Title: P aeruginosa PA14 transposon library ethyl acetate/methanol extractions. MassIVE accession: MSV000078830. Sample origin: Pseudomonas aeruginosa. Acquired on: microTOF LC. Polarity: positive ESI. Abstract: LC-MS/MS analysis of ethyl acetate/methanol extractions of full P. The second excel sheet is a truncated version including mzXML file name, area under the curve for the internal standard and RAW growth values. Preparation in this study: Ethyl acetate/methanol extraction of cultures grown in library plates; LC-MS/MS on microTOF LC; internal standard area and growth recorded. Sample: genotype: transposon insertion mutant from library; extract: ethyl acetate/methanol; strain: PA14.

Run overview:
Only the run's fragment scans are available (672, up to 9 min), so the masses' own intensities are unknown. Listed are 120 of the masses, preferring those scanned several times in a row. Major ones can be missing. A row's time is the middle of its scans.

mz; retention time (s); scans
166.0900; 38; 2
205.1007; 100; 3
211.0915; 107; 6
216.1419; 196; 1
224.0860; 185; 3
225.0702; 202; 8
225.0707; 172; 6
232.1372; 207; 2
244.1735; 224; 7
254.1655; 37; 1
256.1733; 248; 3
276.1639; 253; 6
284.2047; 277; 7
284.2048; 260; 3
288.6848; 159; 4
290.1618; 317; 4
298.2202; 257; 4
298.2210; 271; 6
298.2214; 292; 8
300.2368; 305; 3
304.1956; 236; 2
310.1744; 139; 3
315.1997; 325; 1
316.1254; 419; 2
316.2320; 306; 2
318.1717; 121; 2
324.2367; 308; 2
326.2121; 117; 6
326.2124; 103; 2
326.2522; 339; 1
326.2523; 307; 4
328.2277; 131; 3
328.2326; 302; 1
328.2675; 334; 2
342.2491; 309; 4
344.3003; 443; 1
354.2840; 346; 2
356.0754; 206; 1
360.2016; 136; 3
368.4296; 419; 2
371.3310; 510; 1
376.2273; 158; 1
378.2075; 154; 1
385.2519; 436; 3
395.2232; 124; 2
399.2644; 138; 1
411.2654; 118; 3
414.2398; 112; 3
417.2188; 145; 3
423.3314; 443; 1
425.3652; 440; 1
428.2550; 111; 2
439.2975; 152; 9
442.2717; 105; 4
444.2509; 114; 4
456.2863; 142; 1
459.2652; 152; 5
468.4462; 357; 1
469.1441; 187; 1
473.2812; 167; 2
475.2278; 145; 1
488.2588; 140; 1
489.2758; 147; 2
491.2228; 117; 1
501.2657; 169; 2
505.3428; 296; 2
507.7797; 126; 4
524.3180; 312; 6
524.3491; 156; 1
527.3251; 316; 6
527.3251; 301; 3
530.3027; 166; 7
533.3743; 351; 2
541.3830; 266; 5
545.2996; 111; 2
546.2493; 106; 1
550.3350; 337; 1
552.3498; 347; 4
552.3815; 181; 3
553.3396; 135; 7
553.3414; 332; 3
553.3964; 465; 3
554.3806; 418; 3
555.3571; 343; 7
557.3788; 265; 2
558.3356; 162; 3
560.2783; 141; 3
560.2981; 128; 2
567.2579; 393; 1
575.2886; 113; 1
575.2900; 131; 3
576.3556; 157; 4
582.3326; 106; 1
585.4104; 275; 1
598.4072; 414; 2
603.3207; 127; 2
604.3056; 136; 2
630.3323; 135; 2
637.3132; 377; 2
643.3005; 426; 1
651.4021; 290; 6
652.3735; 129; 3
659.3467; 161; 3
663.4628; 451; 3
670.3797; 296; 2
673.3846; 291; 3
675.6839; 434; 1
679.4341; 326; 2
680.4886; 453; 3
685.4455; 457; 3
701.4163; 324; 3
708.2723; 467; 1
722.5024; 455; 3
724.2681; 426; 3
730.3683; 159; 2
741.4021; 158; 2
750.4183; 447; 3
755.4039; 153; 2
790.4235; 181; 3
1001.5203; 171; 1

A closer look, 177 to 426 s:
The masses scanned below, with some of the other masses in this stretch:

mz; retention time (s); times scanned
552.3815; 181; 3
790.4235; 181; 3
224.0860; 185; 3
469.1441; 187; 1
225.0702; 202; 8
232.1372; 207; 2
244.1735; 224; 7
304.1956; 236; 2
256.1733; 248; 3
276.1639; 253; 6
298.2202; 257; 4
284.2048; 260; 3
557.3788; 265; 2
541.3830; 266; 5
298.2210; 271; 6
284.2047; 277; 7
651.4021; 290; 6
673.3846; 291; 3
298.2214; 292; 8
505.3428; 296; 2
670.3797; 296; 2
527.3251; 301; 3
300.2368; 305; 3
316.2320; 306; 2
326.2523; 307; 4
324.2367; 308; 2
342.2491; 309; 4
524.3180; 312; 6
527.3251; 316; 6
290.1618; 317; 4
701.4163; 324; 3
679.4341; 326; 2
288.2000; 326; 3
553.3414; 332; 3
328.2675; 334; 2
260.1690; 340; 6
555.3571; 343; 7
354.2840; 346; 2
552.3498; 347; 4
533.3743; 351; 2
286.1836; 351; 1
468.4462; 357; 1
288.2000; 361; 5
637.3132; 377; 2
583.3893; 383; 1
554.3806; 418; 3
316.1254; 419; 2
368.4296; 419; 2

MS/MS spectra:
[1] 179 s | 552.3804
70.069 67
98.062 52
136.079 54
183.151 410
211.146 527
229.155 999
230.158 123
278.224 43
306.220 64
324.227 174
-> C28H50N5O6+; most likely C28H49N5O6 as [M+H]+. No structure assigned. (p = 0.90). Class: Carboxylic acids and derivatives.
Peaks: 306.220 C17H28N3O2+; 278.224 C16H28N3O+; 229.155 C11H21N2O3+; 183.151 C10H19N2O+; 98.062 C5H8NO+
Candidates for C28H49N5O6 [M+H]+, with the chance of each: CCC(C)C(N)C(=O)N1CCCC1C(=O)NC(C(=O)N1CCCC1C(=O)NC(C(=O)O)C(C)CC)C(C)CC (in silico) (16%); CC(C)CC(N)C(=O)N1CCCC1C(=O)NC(CC(C)C)C(=O)N1CCCC1C(=O)NC(CC(C)C)C(=O)O (5%); something else (79%)

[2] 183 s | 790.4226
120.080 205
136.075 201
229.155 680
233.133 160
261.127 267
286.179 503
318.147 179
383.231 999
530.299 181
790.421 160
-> C41H56N7O9+; most likely C41H55N7O9 as [M+H]+. No structure assigned. This scan alone may not settle the call. (p = 0.79).
Peaks: 790.421 C41H56N7O9+ precursor; 261.127 C19H17O+; 229.155 C11H21N2O3+; 136.075 C8H10NO+; 120.080 C8H10N+
Candidates for C41H55N7O9 [M+H]+, with the chance of each: CCC(C)C(NC(=O)C1CCCN1C(=O)CNC(=O)C1CCCN1C(=O)C(Cc1ccccc1)NC(=O)C1CCCN1C(=O)C(N)Cc1ccc(O)cc1)C(=O)O (44%); something else (56%)

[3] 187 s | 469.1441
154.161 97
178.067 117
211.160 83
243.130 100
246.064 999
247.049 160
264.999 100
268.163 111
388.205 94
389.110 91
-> Likely phenazine-1-carboxamide, NC(=O)c1cccc2nc3ccccc3nc12 (C13H9N3O, [2M+Na]+). (p = 0.86) Class: Diazanaphthalenes. This ion alone may not settle the call.

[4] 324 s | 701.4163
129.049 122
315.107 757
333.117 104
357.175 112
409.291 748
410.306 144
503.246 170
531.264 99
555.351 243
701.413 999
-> C34H62NaO13+; most likely C34H62O13 as [M+Na]+. No structure assigned. This scan alone may not settle the call. (p = 0.78).
Peaks: 701.413 C34H62NaO13+ precursor; 555.351 C28H52NaO9+; 357.175 C14H29O10+
Candidates for C34H62O13 [M+Na]+, with the chance of each: CCCCCCCCCC(CC(=O)O)OC(=O)CC(CCCCCCC)OC1OC(C)C(O)C(O)C1OC1OC(C)C(O)C(O)C1O (27%); something else (73%)

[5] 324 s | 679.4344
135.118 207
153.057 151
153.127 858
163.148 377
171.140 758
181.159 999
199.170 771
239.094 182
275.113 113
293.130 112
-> Appears at about the same time as scan 4, and the two masses fit one molecule, C34H62O13, as [M+Na]+ there and [M+H]+ here. [M+H]+ of C34H62O13; a weak lead is CCCCCCCCCC(CC(=O)OC(CCCCCCC)CC(=O)O)OC1OC(C)C(O)C(O)C1OC1OC(C)C(O)C(O)C1O or something close to it. (p = 0.52). Class: Fatty Acyls.
Peaks: 293.130 C23H17+; 275.113 C12H19O7+; 239.094 C12H15O5+; 199.170 C12H23O2+; 181.159 C12H21O+; 171.140 C10H19O2+; 163.148 C12H19+; 153.127 C10H17O+; 135.118 C10H15+
Candidates for C34H62O13 [M+H]+, with the chance of each: CCCCCCCCCC(CC(=O)OC(CCCCCCC)CC(=O)O)OC1OC(C)C(O)C(O)C1OC1OC(C)C(O)C(O)C1O (18%); CCCCCCCCCC(CC(=O)O)OC(=O)CC(CCCCCCC)OC1OC(C)C(O)C(O)C1OC1OC(C)C(O)C(O)C1O (14%); something else (68%)

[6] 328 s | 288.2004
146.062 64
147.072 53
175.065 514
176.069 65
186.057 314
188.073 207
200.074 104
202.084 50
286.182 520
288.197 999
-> Probably not a sample metabolite as such: calcium adduct ion, CaC17H30N+. (p = 0.56)

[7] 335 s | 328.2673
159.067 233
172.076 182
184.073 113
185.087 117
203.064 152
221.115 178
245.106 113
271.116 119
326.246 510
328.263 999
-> Tentative composition C22H34NO+. This scan alone may not settle the call.

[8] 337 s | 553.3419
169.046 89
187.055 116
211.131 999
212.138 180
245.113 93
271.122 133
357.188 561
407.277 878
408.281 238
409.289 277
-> Tentative composition C28H50NaO9+. This scan alone may not settle the call. (p = 0.70).
Peaks: 409.289 C22H42NaO5+; 407.277 C22H40NaO5+; 245.113 C13H18NaO3+; 169.046 C6H10NaO4+
Candidates for C28H50O9 [M+Na]+, with the chance of each: CCCCCCC=CCC(CC(=O)OC(CCCCCCC)CC(=O)O)OC1OC(C)C(O)C(O)C1O (13%); CCCCCCCC=CC(CC(=O)O)OC(=O)CC(CCCCCCC)OC1OC(C)C(O)C(O)C1O (in silico) (4%); something else (83%)

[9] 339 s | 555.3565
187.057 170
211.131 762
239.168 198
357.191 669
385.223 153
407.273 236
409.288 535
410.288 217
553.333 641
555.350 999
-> [M+Na]+ of C28H52O9; a weak lead is CCCCCCCCCC(CC(=O)O)OC(=O)CC(CCCCCCC)OC1OC(C)C(O)C(O)C1O or something close to it. This scan alone may not settle the call. (p = 0.51).
Peaks: 555.350 C28H52NaO9+ precursor; 409.288 C22H42NaO5+; 407.273 C22H40NaO5+; 187.057 C6H12NaO5+
Candidates for C28H52O9 [M+Na]+, with the chance of each: CCCCCCCCCC(CC(=O)O)OC(=O)CC(CCCCCCC)OC1OC(C)C(O)C(O)C1O (34%); CCCCCCCCCC(CC(=O)OC(CCCCCCC)CC(=O)O)OC1OC(C)C(O)C(O)C1O (11%); something else (55%)

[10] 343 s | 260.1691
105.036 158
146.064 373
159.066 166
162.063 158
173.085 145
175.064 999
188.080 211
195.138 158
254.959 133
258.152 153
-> Probably not a sample metabolite as such: calcium adduct ion, CaC15H26N+. This scan alone may not settle the call. (p = 0.67)

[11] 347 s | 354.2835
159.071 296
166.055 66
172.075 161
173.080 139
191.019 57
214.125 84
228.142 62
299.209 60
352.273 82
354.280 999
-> Tentative composition C24H36NO+. This scan alone may not settle the call.

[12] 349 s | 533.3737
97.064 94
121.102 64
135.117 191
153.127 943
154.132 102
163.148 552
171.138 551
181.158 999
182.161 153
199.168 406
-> [M+H]+ of C28H52O9; a weak lead is CCCCCCCCCC(CC(=O)OC(CCCCCCC)CC(=O)O)OC1OC(C)C(O)C(O)C1O or something close to it. (p = 0.52). Class: Fatty Acyls.
Peaks: 199.168 C12H23O2+; 181.158 C12H21O+; 171.138 C10H19O2+; 163.148 C12H19+; 153.127 C10H17O+; 135.117 C10H15+; 121.102 C9H13+; 97.064 C6H9O+
Candidates for C28H52O9 [M+H]+, with the chance of each: CCCCCCCCCC(CC(=O)OC(CCCCCCC)CC(=O)O)OC1OC(C)C(O)C(O)C1O (26%); CCCCCCCCCC(CC(=O)O)OC(=O)CC(CCCCCCC)OC1OC(C)C(O)C(O)C1O (18%); something else (56%)

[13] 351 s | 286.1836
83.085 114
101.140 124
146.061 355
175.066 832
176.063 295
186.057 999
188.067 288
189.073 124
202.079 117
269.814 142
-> Tentative composition C18H24NO2+. This scan alone may not settle the call. Much of the strong signal is not assigned to this ion.

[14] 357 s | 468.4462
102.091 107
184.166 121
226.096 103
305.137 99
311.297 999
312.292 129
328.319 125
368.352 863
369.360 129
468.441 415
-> [M+H]+ of C29H57NO3; a weak lead is CCCCCCCCCCCCCCCCCC(=O)OCCN1C(C)(C)CC(O)CC1(C)C or something close to it. (p = 0.67).
Peaks: 468.441 C29H58NO3+ precursor; 368.352 C23H46NO2+; 328.319 C20H42NO2+; 312.292 C19H38NO2+; 311.297 C20H39O2+; 102.091 C5H12NO+

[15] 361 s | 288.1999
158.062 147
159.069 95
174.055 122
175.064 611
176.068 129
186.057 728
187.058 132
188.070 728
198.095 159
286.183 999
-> Probably not a sample metabolite as such: calcium adduct ion, CaC17H30N+. (p = 0.56)

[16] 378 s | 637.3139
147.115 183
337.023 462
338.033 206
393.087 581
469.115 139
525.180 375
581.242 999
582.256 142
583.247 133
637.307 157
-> Tentative composition C33H51O8P2+. (p = 0.58).
Peaks: 637.307 C33H51O8P2+ precursor; 581.242 C29H43O8P2+ (C4H8 lost); 525.180 C25H35O8P2+; 469.115 C21H27O8P2+; 393.087 C15H23O8P2+
Candidates for C33H50O8P2 [M+H]+, with the chance of each: CC(C)(C)c1ccc(OP2(=O)OCC3(CO2)COP(=O)(Oc2ccc(C(C)(C)C)cc2C(C)(C)C)OC3)c(C(C)(C)C)c1 (47%); something else (53%)

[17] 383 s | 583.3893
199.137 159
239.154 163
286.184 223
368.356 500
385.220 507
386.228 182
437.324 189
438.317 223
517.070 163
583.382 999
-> Tentative composition C30H56NaO9+. This scan alone may not settle the call.

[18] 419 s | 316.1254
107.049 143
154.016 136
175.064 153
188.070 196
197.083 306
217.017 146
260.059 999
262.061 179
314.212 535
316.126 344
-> [M+H]+ of C17H18ClN3O; a weak lead is Bumetrizole, Cc1cc(-n2nc3ccc(Cl)cc3n2)c(O)c(C(C)(C)C)c1 or something close to it. This scan alone may not settle the call. (p = 0.67).
Peaks: 260.059 C13H11ClN3O+ (C4H8 lost); 217.017 C11H6ClN2O+ (C6H13N lost); 197.083 C10H14ClN2+; 175.064 C7H12ClN2O+; 154.016 C6H5ClN3+; 107.049 C7H7O+
Candidates for C17H18ClN3O [M+H]+, with the chance of each: Bumetrizole, Cc1cc(-n2nc3ccc(Cl)cc3n2)c(O)c(C(C)(C)C)c1 (36%); something else (64%)

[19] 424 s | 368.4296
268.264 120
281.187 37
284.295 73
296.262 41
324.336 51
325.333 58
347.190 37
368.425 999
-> Tentative composition C25H54N+. This scan alone may not settle the call.

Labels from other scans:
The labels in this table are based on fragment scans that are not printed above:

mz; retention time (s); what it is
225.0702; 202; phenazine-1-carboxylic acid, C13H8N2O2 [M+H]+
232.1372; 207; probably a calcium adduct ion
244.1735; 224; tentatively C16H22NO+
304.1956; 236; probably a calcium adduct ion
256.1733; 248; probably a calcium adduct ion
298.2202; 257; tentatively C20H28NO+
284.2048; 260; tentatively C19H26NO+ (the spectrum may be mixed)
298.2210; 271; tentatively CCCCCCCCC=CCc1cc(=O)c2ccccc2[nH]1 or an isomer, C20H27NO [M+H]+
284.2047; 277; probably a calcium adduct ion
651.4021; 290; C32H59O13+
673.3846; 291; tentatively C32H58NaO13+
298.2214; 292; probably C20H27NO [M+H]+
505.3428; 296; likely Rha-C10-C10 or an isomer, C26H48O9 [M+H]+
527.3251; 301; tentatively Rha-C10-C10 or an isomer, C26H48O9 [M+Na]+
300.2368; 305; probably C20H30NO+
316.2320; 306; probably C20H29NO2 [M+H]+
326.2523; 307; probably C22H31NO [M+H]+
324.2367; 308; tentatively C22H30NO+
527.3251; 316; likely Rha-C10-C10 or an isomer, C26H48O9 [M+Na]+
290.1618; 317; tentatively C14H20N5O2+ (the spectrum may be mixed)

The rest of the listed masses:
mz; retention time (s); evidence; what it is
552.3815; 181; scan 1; probably C28H49N5O6 [M+H]+
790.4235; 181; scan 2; probably C41H55N7O9 [M+H]+
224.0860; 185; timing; probably [M+H]+ of the molecule that gives 469.1441 (likely phenazine-1-carboxamide)
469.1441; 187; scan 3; likely phenazine-1-carboxamide, C13H9N3O [2M+Na]+
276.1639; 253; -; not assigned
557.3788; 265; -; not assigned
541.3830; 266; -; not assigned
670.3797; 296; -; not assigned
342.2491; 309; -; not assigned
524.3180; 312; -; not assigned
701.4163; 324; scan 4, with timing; probably [M+Na]+ of the molecule that gives 679.4341 (C34H62O13)
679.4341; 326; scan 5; tentatively CCCCCCCCCC(CC(=O)OC(CCCCCCC)CC(=O)O)OC1OC(C)C(O)C(O)C1OC1OC(C)C(O)C(O)C1O or an isomer, C34H62O13 [M+H]+
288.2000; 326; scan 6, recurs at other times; probably a calcium adduct ion (perhaps background, or a peak's tail)
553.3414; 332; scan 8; tentatively C28H50NaO9+
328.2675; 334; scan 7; tentatively C22H34NO+
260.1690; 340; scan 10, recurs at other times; probably a calcium adduct ion (perhaps background, or a peak's tail)
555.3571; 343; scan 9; tentatively CCCCCCCCCC(CC(=O)O)OC(=O)CC(CCCCCCC)OC1OC(C)C(O)C(O)C1O or an isomer, C28H52O9 [M+Na]+
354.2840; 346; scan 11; tentatively C24H36NO+
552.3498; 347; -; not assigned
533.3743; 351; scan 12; tentatively CCCCCCCCCC(CC(=O)OC(CCCCCCC)CC(=O)O)OC1OC(C)C(O)C(O)C1O or an isomer, C28H52O9 [M+H]+
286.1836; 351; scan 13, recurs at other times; tentatively C18H24NO2+ (the spectrum may be mixed) (perhaps background, or a peak's tail)
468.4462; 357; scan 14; tentatively CCCCCCCCCCCCCCCCCC(=O)OCCN1C(C)(C)CC(O)CC1(C)C or an isomer, C29H57NO3 [M+H]+, usually a lab contaminant
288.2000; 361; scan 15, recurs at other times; probably a calcium adduct ion (perhaps background, or a peak's tail)
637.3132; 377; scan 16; tentatively C33H51O8P2+
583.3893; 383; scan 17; tentatively C30H56NaO9+
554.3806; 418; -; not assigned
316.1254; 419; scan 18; tentatively Bumetrizole or an isomer, C17H18ClN3O [M+H]+, usually a lab contaminant
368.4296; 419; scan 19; tentatively C25H54N+

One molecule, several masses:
- At 187 s, 2 masses probably come from one molecule, likely phenazine-1-carboxamide (C13H9N3O): 469.1441 [2M+Na]+ and 224.0860 [M+H]+.
- At 326 s, 2 masses probably come from one molecule, tentatively CCCCCCCCCC(CC(=O)OC(CCCCCCC)CC(=O)O)OC1OC(C)C(O)C(O)C1OC1OC(C)C(O)C(O)C1O or an isomer (C34H62O13): 679.4341 [M+H]+ and 701.4163 [M+Na]+.